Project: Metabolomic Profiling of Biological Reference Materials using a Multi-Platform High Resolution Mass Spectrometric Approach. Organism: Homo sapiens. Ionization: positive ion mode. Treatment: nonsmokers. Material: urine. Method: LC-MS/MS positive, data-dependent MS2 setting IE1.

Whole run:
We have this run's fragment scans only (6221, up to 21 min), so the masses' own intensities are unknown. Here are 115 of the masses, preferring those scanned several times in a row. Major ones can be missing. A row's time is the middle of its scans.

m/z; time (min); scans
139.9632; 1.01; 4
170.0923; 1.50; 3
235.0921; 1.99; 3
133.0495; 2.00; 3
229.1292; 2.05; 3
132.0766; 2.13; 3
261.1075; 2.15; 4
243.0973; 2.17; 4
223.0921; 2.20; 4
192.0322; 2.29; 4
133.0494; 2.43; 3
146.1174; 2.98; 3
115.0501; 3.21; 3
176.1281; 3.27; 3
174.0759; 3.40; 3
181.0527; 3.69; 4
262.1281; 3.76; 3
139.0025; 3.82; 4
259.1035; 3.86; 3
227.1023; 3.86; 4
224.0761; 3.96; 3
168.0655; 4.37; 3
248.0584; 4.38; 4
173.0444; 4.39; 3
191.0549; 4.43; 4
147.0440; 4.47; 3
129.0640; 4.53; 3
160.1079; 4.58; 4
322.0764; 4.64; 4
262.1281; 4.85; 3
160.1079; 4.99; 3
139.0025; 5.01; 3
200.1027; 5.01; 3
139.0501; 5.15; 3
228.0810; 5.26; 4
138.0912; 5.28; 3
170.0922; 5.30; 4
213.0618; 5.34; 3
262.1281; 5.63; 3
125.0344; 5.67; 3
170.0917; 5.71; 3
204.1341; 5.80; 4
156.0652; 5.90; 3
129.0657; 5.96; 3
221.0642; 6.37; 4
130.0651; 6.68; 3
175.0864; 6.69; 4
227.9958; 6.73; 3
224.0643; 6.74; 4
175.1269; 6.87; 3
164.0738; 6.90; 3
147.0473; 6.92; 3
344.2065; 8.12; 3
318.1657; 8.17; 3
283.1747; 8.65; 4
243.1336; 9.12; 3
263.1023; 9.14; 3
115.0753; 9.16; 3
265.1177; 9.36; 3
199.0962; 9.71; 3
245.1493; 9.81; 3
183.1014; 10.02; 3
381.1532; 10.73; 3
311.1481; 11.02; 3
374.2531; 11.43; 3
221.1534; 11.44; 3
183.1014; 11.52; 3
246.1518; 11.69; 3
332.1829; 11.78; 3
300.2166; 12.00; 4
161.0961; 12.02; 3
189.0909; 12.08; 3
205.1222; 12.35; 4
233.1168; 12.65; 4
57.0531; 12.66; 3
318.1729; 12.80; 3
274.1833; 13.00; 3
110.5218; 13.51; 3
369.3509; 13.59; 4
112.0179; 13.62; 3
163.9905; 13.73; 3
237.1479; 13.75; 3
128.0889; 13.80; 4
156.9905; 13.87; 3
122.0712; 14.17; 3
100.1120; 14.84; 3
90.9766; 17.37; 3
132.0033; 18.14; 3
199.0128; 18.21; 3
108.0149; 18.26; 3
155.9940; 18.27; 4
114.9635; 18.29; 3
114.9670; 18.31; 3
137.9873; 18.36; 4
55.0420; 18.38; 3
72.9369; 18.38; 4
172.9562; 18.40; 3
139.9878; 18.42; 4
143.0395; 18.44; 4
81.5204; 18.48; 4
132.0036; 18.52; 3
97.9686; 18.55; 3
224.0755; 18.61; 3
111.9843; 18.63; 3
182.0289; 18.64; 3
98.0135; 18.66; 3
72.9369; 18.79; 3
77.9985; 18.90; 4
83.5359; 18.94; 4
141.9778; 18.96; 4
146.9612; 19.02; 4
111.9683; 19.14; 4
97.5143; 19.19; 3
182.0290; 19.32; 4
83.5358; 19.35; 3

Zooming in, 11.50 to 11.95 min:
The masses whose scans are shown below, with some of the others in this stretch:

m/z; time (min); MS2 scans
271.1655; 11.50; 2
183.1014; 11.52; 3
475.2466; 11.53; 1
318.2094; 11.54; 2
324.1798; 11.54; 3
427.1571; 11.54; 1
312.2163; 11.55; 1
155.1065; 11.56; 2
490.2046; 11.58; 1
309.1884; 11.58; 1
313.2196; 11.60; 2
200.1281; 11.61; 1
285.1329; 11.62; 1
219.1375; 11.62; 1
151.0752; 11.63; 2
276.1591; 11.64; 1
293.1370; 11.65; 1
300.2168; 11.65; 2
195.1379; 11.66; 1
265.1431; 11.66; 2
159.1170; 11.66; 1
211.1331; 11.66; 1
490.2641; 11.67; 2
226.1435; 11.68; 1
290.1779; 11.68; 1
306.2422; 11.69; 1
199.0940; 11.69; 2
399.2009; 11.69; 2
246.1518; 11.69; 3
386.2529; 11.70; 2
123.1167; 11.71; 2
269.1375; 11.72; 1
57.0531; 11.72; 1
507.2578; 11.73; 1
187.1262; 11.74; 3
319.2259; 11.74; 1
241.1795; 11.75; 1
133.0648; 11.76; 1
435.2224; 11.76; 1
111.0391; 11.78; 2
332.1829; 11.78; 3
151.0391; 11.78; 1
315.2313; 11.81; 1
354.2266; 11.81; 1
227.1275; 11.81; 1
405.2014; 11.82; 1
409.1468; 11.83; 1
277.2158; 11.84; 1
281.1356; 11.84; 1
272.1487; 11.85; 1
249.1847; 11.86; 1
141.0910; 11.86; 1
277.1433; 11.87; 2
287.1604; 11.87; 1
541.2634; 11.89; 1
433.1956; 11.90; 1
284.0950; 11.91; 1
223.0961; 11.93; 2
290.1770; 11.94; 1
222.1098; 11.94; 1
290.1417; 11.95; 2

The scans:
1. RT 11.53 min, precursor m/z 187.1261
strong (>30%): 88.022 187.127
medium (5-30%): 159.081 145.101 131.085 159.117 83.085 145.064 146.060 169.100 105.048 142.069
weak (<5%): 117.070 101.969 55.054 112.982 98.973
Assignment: [M+H]+ of C9H18N2S; best candidate, uncertain: 3-cyclohexyl-1,1-dimethylthiourea, CN(C)C(=S)NC1CCCCC1.
Possible structures for C9H18N2S [M+H]+ (probability): 3-cyclohexyl-1,1-dimethylthiourea, CN(C)C(=S)NC1CCCCC1, p=0.52 | something else, p=0.48
Annotated peaks: 55.054 C4H7+ | 83.085 C6H11+ | 88.022 C3H6NS+ (C6H13N lost) | 105.048 C3H9N2S+ (C6H10 lost) | 142.069 C7H12NS+ (C2H7N lost) | 187.127 C9H19N2S+ precursor

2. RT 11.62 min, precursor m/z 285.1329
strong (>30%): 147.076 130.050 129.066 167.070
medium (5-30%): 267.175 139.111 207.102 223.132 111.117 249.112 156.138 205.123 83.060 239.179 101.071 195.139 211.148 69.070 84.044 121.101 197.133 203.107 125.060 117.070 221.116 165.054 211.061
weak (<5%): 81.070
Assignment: Tentative composition C14H21O6+. This ion alone may not settle the call. Much of the strong signal is not assigned to this ion.

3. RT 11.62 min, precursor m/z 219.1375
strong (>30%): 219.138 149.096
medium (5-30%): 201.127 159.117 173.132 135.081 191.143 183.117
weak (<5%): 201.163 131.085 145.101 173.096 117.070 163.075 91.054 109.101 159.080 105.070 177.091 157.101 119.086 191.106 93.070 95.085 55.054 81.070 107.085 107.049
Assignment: The ion is C14H19O2+. This scan alone may not settle the call.
Annotated peaks: 55.054 C4H7+ | 81.070 C6H9+ | 91.054 C7H7+ | 93.070 C7H9+ | 95.085 C7H11+ | 105.070 C8H9+ | 107.049 C7H7O+ | 107.085 C8H11+ | 109.101 C8H13+ | 117.070 C9H9+ | 119.086 C9H11+ | 131.085 C10H11+ (C4H8O2 lost) | 135.081 C9H11O+ (C5H8O lost) | 145.101 C11H13+ (C3H6O2 lost) | 149.096 C10H13O+ (C4H6O lost) | 157.101 C12H13+ (C2H6O2 lost) | 159.080 C11H11O+ (C3H8O lost) | 159.117 C12H15+ (C2H4O2 lost) | 163.075 C10H11O2+ (C4H8 lost) | 173.096 C12H13O+ (C2H6O lost) | 173.132 C13H17+ (CH2O2 lost) | 177.091 C11H13O2+ (C3H6 lost) | 183.117 C14H15+ (2 H2O lost) | 191.106 C12H15O2+ (C2H4 lost) | 191.143 C13H19O+ (CO lost) | 201.127 C14H17O+ (H2O lost) | 219.138 C14H19O2+ precursor

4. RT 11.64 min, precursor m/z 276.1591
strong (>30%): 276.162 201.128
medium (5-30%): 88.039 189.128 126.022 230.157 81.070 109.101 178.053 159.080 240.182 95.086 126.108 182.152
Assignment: Formula candidates: C16H22NO3+ 0.92. The first would be C16H21NO3 as [M+H]+. Under C16H22NO3+: assigned ions: 201.128 C14H17O+, 189.128 C13H17O+, 159.080 C11H11O+, 109.101 C8H13+, 95.086 C7H11+, 88.039 C3H6NO2+, 81.070 C6H9+. Mass differences fit C2H5NO2 to 201.128.

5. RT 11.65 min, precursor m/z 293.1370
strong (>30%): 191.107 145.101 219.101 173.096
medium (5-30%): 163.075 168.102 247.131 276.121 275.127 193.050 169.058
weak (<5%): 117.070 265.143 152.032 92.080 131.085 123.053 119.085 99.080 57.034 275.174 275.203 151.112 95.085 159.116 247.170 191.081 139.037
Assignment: Mass differences fit CH2O2 to 247.131. Fragments with one fitting formula: 145.101 C11H13+.

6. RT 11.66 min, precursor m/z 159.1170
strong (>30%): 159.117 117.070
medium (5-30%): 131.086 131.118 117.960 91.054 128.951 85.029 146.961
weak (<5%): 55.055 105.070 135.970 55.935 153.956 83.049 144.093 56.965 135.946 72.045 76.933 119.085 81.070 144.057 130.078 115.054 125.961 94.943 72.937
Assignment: Tentative composition C12H15+.
Annotated peaks: 55.055 C4H7+ | 91.054 C7H7+ (C5H8 lost) | 105.070 C8H9+ (C4H6 lost) | 117.070 C9H9+ (C3H6 lost) | 131.086 C10H11+ (C2H4 lost) | 159.117 C12H15+ precursor

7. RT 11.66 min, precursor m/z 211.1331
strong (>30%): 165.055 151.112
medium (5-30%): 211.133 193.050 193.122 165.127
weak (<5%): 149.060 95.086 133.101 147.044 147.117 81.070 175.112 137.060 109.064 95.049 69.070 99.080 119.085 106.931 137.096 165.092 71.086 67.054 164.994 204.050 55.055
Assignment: The ion is C12H19O3+. Much of the strong signal is not assigned to this ion.

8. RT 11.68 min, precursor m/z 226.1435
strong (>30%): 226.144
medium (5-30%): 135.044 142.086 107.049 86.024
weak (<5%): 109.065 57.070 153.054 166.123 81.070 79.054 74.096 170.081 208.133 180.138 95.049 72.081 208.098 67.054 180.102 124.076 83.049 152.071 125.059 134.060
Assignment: The ion is C12H20NO3+.
Annotated peaks: 57.070 C4H9+ | 74.096 C4H12N+ | 79.054 C6H7+ | 81.070 C6H9+ | 86.024 C3H4NO2+ | 95.049 C6H7O+ | 107.049 C7H7O+ | 109.065 C7H9O+ | 142.086 C7H12NO2+ (C5H8O lost) | 153.054 C8H9O3+ (C4H11N lost) | 166.123 C10H16NO+ (C2H4O2 lost) | 170.081 C8H12NO3+ (C4H8 lost) | 180.138 C11H18NO+ (CH2O2 lost) | 208.133 C12H18NO2+ (H2O lost) | 226.144 C12H20NO3+ precursor

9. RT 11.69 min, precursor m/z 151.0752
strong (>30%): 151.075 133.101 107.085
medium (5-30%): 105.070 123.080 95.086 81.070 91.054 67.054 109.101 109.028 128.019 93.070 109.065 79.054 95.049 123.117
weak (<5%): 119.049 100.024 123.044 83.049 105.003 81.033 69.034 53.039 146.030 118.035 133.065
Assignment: The ion is C9H11O2+.
Annotated peaks: 53.039 C4H5+ (C5H6O2 lost) | 67.054 C5H7+ (C4H4O2 lost) | 69.034 C4H5O+ (C5H6O lost) | 79.054 C6H7+ (C3H4O2 lost) | 81.033 C5H5O+ (C4H6O lost) | 81.070 C6H9+ (C3H2O2 lost) | 83.049 C5H7O+ (C4H4O lost) | 91.054 C7H7+ (C2H4O2 lost) | 93.070 C7H9+ (C2H2O2 lost) | 95.049 C6H7O+ (C3H4O lost) | 95.086 C7H11+ (C2O2 lost) | 105.070 C8H9+ (CH2O2 lost) | 107.085 C8H11+ (CO2 lost) | 109.028 C6H5O2+ (C3H6 lost) | 109.065 C7H9O+ (C2H2O lost) | 119.049 C8H7O+ (CH4O lost) | 123.044 C7H7O2+ (C2H4 lost) | 123.080 C8H11O+ (CO lost) | 133.065 C9H9O+ (H2O lost) | 151.075 C9H11O2+ precursor

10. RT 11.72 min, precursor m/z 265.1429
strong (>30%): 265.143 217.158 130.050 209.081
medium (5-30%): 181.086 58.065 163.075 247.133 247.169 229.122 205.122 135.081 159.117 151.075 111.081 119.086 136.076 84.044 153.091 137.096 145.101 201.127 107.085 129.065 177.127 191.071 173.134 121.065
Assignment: Ion C15H21O4+, likely [M+H]+ of C15H20O4; structure open.
Annotated peaks: 107.085 C8H11+ | 111.081 C7H11O+ | 119.086 C9H11+ | 121.065 C8H9O+ | 135.081 C9H11O+ | 137.096 C9H13O+ | 145.101 C11H13+ | 151.075 C9H11O2+ | 153.091 C9H13O2+ | 159.117 C12H15+ | 163.075 C10H11O2+ | 177.127 C12H17O+ (C3H4O3 lost) | 181.086 C10H13O3+ (C5H8O lost) | 191.071 C11H11O3+ (C4H10O lost) | 201.127 C14H17O+ (CH2O2 + H2O lost) | 205.122 C13H17O2+ (C2H4O2 lost) | 209.081 C11H13O4+ (C4H8 lost) | 229.122 C15H17O2+ (2 H2O lost) | 247.133 C15H19O3+ (H2O lost) | 265.143 C15H21O4+ precursor

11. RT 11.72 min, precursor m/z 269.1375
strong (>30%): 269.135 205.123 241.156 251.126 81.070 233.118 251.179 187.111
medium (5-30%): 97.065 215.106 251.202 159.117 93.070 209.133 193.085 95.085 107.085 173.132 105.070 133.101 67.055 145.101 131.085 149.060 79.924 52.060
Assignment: Mass differences fit H2O to 251.126, 3 H2O to 215.106, CH2O2 + H2O to 205.123, C6H10O5 to 107.085. Fragments with one fitting formula: 145.101 C11H13+, 133.101 C10H13+, 131.085 C10H11+, 107.085 C8H11+, 105.070 C8H9+, 97.065 C6H9O+, 95.085 C7H11+, 93.070 C7H9+, 81.070 C6H9+, 67.055 C5H7+.

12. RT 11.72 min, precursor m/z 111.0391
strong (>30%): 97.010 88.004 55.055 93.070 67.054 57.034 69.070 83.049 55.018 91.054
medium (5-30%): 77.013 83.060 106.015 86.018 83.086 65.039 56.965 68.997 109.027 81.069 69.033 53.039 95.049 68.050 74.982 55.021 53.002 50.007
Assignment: No annotation.

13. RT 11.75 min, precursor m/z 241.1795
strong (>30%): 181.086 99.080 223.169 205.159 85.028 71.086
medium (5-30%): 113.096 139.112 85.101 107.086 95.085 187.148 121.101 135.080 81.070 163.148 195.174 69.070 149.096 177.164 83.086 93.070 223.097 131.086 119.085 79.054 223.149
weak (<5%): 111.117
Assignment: The ion is C14H25O3+.
Annotated peaks: 69.070 C5H9+ | 71.086 C5H11+ | 79.054 C6H7+ | 81.070 C6H9+ | 83.086 C6H11+ | 85.028 C4H5O2+ | 85.101 C6H13+ | 93.070 C7H9+ | 95.085 C7H11+ | 99.080 C6H11O+ | 107.086 C8H11+ | 111.117 C8H15+ | 113.096 C7H13O+ | 119.085 C9H11+ | 121.101 C9H13+ | 131.086 C10H11+ | 139.112 C9H15O+ | 163.148 C12H19+ (C2H6O3 lost) | 177.164 C13H21+ (CH2O2 + H2O lost) | 187.148 C14H19+ (3 H2O lost) | 195.174 C13H23O+ (CH2O2 lost) | 205.159 C14H21O+ (2 H2O lost) | 223.169 C14H23O2+ (H2O lost)

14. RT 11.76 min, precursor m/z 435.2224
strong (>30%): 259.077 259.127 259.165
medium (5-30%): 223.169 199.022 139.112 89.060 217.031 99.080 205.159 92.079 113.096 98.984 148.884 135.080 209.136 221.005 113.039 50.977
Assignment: Fragments with one fitting formula: 139.112 C9H15O+, 135.080 C9H11O+, 113.096 C7H13O+, 99.080 C6H11O+, 89.060 C4H9O2+.

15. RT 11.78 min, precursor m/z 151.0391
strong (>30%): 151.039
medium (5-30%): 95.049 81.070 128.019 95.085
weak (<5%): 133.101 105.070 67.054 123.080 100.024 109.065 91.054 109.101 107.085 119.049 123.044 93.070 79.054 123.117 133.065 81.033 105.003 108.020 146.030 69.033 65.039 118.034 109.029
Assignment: Tentative composition C8H7O3+.

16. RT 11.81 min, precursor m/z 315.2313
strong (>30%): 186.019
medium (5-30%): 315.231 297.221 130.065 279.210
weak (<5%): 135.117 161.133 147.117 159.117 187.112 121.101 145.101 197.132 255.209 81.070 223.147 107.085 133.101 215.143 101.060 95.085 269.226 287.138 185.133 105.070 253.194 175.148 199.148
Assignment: Tentative composition C21H31O2+. Much of the strong signal is not assigned to this ion.

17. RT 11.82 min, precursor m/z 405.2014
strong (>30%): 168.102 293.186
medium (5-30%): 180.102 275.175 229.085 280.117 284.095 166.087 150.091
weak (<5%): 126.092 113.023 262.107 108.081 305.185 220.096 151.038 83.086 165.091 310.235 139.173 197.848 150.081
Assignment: Formula candidates: C21H29N2O6+ 0.66. The first would be C21H28N2O6 as [M+H]+. Under C21H29N2O6+: assigned ions: 293.186 C16H25N2O3+, 280.117 C14H18NO5+, 275.175 C16H23N2O2+, 262.107 C14H16NO4+, 229.085 C14H13O3+, 180.102 C10H14NO2+, 168.102 C9H14NO2+, 166.087 C9H12NO2+, 150.091 C9H12NO+, 126.092 C7H12NO+, 113.023 C5H5O3+.

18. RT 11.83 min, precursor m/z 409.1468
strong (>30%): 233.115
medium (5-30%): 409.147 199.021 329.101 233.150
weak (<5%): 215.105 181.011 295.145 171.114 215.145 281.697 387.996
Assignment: Ion C18H26NaO9+, likely [M+Na]+ of C18H26O9; structure open.
Annotated peaks: 181.011 C6H6NaO5+ | 199.021 C6H8NaO6+ | 233.115 C12H18NaO3+ | 233.150 C13H22NaO2+ | 409.147 C18H26NaO9+ precursor

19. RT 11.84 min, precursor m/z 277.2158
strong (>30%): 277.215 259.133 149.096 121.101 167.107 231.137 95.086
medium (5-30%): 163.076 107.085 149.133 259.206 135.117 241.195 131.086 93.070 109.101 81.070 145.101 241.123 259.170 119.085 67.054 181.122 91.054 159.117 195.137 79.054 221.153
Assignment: The ion is C18H29O2+.
Annotated peaks: 67.054 C5H7+ | 79.054 C6H7+ | 81.070 C6H9+ | 91.054 C7H7+ | 93.070 C7H9+ | 95.086 C7H11+ | 107.085 C8H11+ | 109.101 C8H13+ | 119.085 C9H11+ | 121.101 C9H13+ | 131.086 C10H11+ | 135.117 C10H15+ | 145.101 C11H13+ | 149.096 C10H13O+ | 149.133 C11H17+ | 159.117 C12H15+ | 163.076 C10H11O2+ | 167.107 C10H15O2+ | 181.122 C11H17O2+ (C7H12 lost) | 195.137 C12H19O2+ (C6H10 lost) | 221.153 C14H21O2+ (C4H8 lost) | 241.195 C18H25+ (2 H2O lost) | 259.206 C18H27O+ (H2O lost) | 277.215 C18H29O2+ precursor

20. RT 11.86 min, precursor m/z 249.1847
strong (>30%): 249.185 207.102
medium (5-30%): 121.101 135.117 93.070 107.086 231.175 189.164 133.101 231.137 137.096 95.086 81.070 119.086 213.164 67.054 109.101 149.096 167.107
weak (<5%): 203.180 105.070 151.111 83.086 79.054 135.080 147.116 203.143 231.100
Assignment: The ion is C16H25O2+.
Annotated peaks: 67.054 C5H7+ | 79.054 C6H7+ | 81.070 C6H9+ | 83.086 C6H11+ | 93.070 C7H9+ | 95.086 C7H11+ | 105.070 C8H9+ | 107.086 C8H11+ | 109.101 C8H13+ | 119.086 C9H11+ | 121.101 C9H13+ | 133.101 C10H13+ | 135.080 C9H11O+ | 135.117 C10H15+ | 137.096 C9H13O+ | 147.116 C11H15+ | 149.096 C10H13O+ | 151.111 C10H15O+ (C6H10O lost) | 167.107 C10H15O2+ (C6H10 lost) | 189.164 C14H21+ (C2H4O2 lost) | 203.143 C14H19O+ (C2H6O lost) | 203.180 C15H23+ (CH2O2 lost) | 213.164 C16H21+ (2 H2O lost) | 231.175 C16H23O+ (H2O lost) | 249.185 C16H25O2+ precursor

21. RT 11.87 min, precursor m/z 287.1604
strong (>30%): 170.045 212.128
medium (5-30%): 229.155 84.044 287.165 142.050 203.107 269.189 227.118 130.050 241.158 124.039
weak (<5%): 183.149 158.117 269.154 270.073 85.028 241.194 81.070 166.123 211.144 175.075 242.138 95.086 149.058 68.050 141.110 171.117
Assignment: Mass differences fit C2H5NO2 to 212.128. Fragments with one fitting formula: 170.045 C7H8NO4+, 142.050 C6H8NO3+, 130.050 C5H8NO3+, 124.039 C6H6NO2+, 84.044 C4H6NO+.

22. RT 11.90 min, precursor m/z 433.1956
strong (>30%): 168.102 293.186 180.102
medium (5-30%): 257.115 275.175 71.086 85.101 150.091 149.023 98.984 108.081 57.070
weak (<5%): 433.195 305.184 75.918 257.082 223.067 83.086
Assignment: Fragments with one fitting formula: 150.091 C9H12NO+, 108.081 C7H10N+, 85.101 C6H13+, 71.086 C5H11+, 57.070 C4H9+.

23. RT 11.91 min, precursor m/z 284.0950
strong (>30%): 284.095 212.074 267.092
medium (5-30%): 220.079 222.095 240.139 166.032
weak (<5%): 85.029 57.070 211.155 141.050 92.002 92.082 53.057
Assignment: Formula candidates: C13H18NO4S+ 0.86. Under C13H18NO4S+: fragment formulas: 222.095 C12H16NOS+, 220.079 C12H14NOS+, 212.074 C10H14NO2S+, 166.032 C8H8NOS+, 85.029 C4H5O2+, 57.070 C4H9+. Mass differences fit CH2O2 + H2O to 220.079.

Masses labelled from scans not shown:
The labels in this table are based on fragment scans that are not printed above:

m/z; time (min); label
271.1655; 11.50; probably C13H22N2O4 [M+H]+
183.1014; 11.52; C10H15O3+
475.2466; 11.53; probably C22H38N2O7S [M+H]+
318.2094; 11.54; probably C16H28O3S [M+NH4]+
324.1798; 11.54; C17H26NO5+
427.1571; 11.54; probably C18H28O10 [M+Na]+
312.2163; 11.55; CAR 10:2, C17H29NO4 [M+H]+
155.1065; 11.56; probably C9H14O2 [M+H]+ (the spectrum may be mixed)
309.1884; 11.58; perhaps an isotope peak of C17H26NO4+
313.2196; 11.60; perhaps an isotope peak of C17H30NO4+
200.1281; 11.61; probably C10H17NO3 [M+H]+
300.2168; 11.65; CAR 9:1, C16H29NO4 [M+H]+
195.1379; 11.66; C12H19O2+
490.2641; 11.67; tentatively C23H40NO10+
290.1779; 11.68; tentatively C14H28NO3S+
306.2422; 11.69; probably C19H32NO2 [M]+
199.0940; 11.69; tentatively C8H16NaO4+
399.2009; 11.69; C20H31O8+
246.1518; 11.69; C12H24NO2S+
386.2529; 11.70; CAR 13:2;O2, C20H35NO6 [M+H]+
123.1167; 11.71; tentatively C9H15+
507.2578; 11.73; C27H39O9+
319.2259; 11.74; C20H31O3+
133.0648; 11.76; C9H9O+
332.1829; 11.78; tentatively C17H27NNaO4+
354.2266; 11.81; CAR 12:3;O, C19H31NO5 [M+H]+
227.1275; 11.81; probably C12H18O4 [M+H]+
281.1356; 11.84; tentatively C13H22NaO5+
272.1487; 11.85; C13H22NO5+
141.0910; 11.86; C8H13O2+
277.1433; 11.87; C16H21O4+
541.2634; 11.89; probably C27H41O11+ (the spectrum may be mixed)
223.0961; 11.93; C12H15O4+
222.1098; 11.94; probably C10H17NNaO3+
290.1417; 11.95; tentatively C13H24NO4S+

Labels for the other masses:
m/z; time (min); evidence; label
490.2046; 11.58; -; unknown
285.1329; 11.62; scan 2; tentatively C14H21O6+ (the spectrum may be mixed)
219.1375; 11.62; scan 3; probably C14H19O2+
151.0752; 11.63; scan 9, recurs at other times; C9H11O2+ (perhaps background, or a peak's tail)
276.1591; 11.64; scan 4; unknown
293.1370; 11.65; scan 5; unknown
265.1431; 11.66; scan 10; probably C15H20O4 [M+H]+
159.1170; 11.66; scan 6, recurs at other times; tentatively C12H15+ (perhaps background, or a peak's tail)
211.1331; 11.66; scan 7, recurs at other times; probably C12H19O3+ (the spectrum may be mixed) (perhaps background, or a peak's tail)
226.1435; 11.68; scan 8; C12H20NO3+
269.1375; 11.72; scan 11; unknown
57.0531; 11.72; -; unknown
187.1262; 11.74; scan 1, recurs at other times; tentatively 3-cyclohexyl-1,1-dimethylthiourea, C9H18N2S [M+H]+ (perhaps background, or a peak's tail)
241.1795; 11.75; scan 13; C14H25O3+
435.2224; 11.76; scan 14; unknown
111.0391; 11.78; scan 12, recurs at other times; unknown (perhaps background, or a peak's tail)
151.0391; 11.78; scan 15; tentatively C8H7O3+
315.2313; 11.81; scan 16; tentatively C21H31O2+ (the spectrum may be mixed)
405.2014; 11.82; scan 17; unknown
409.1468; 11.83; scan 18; probably C18H26O9 [M+Na]+
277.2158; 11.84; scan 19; C18H29O2+
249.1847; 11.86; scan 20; C16H25O2+
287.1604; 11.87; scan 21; unknown
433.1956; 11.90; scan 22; unknown
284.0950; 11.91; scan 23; unknown
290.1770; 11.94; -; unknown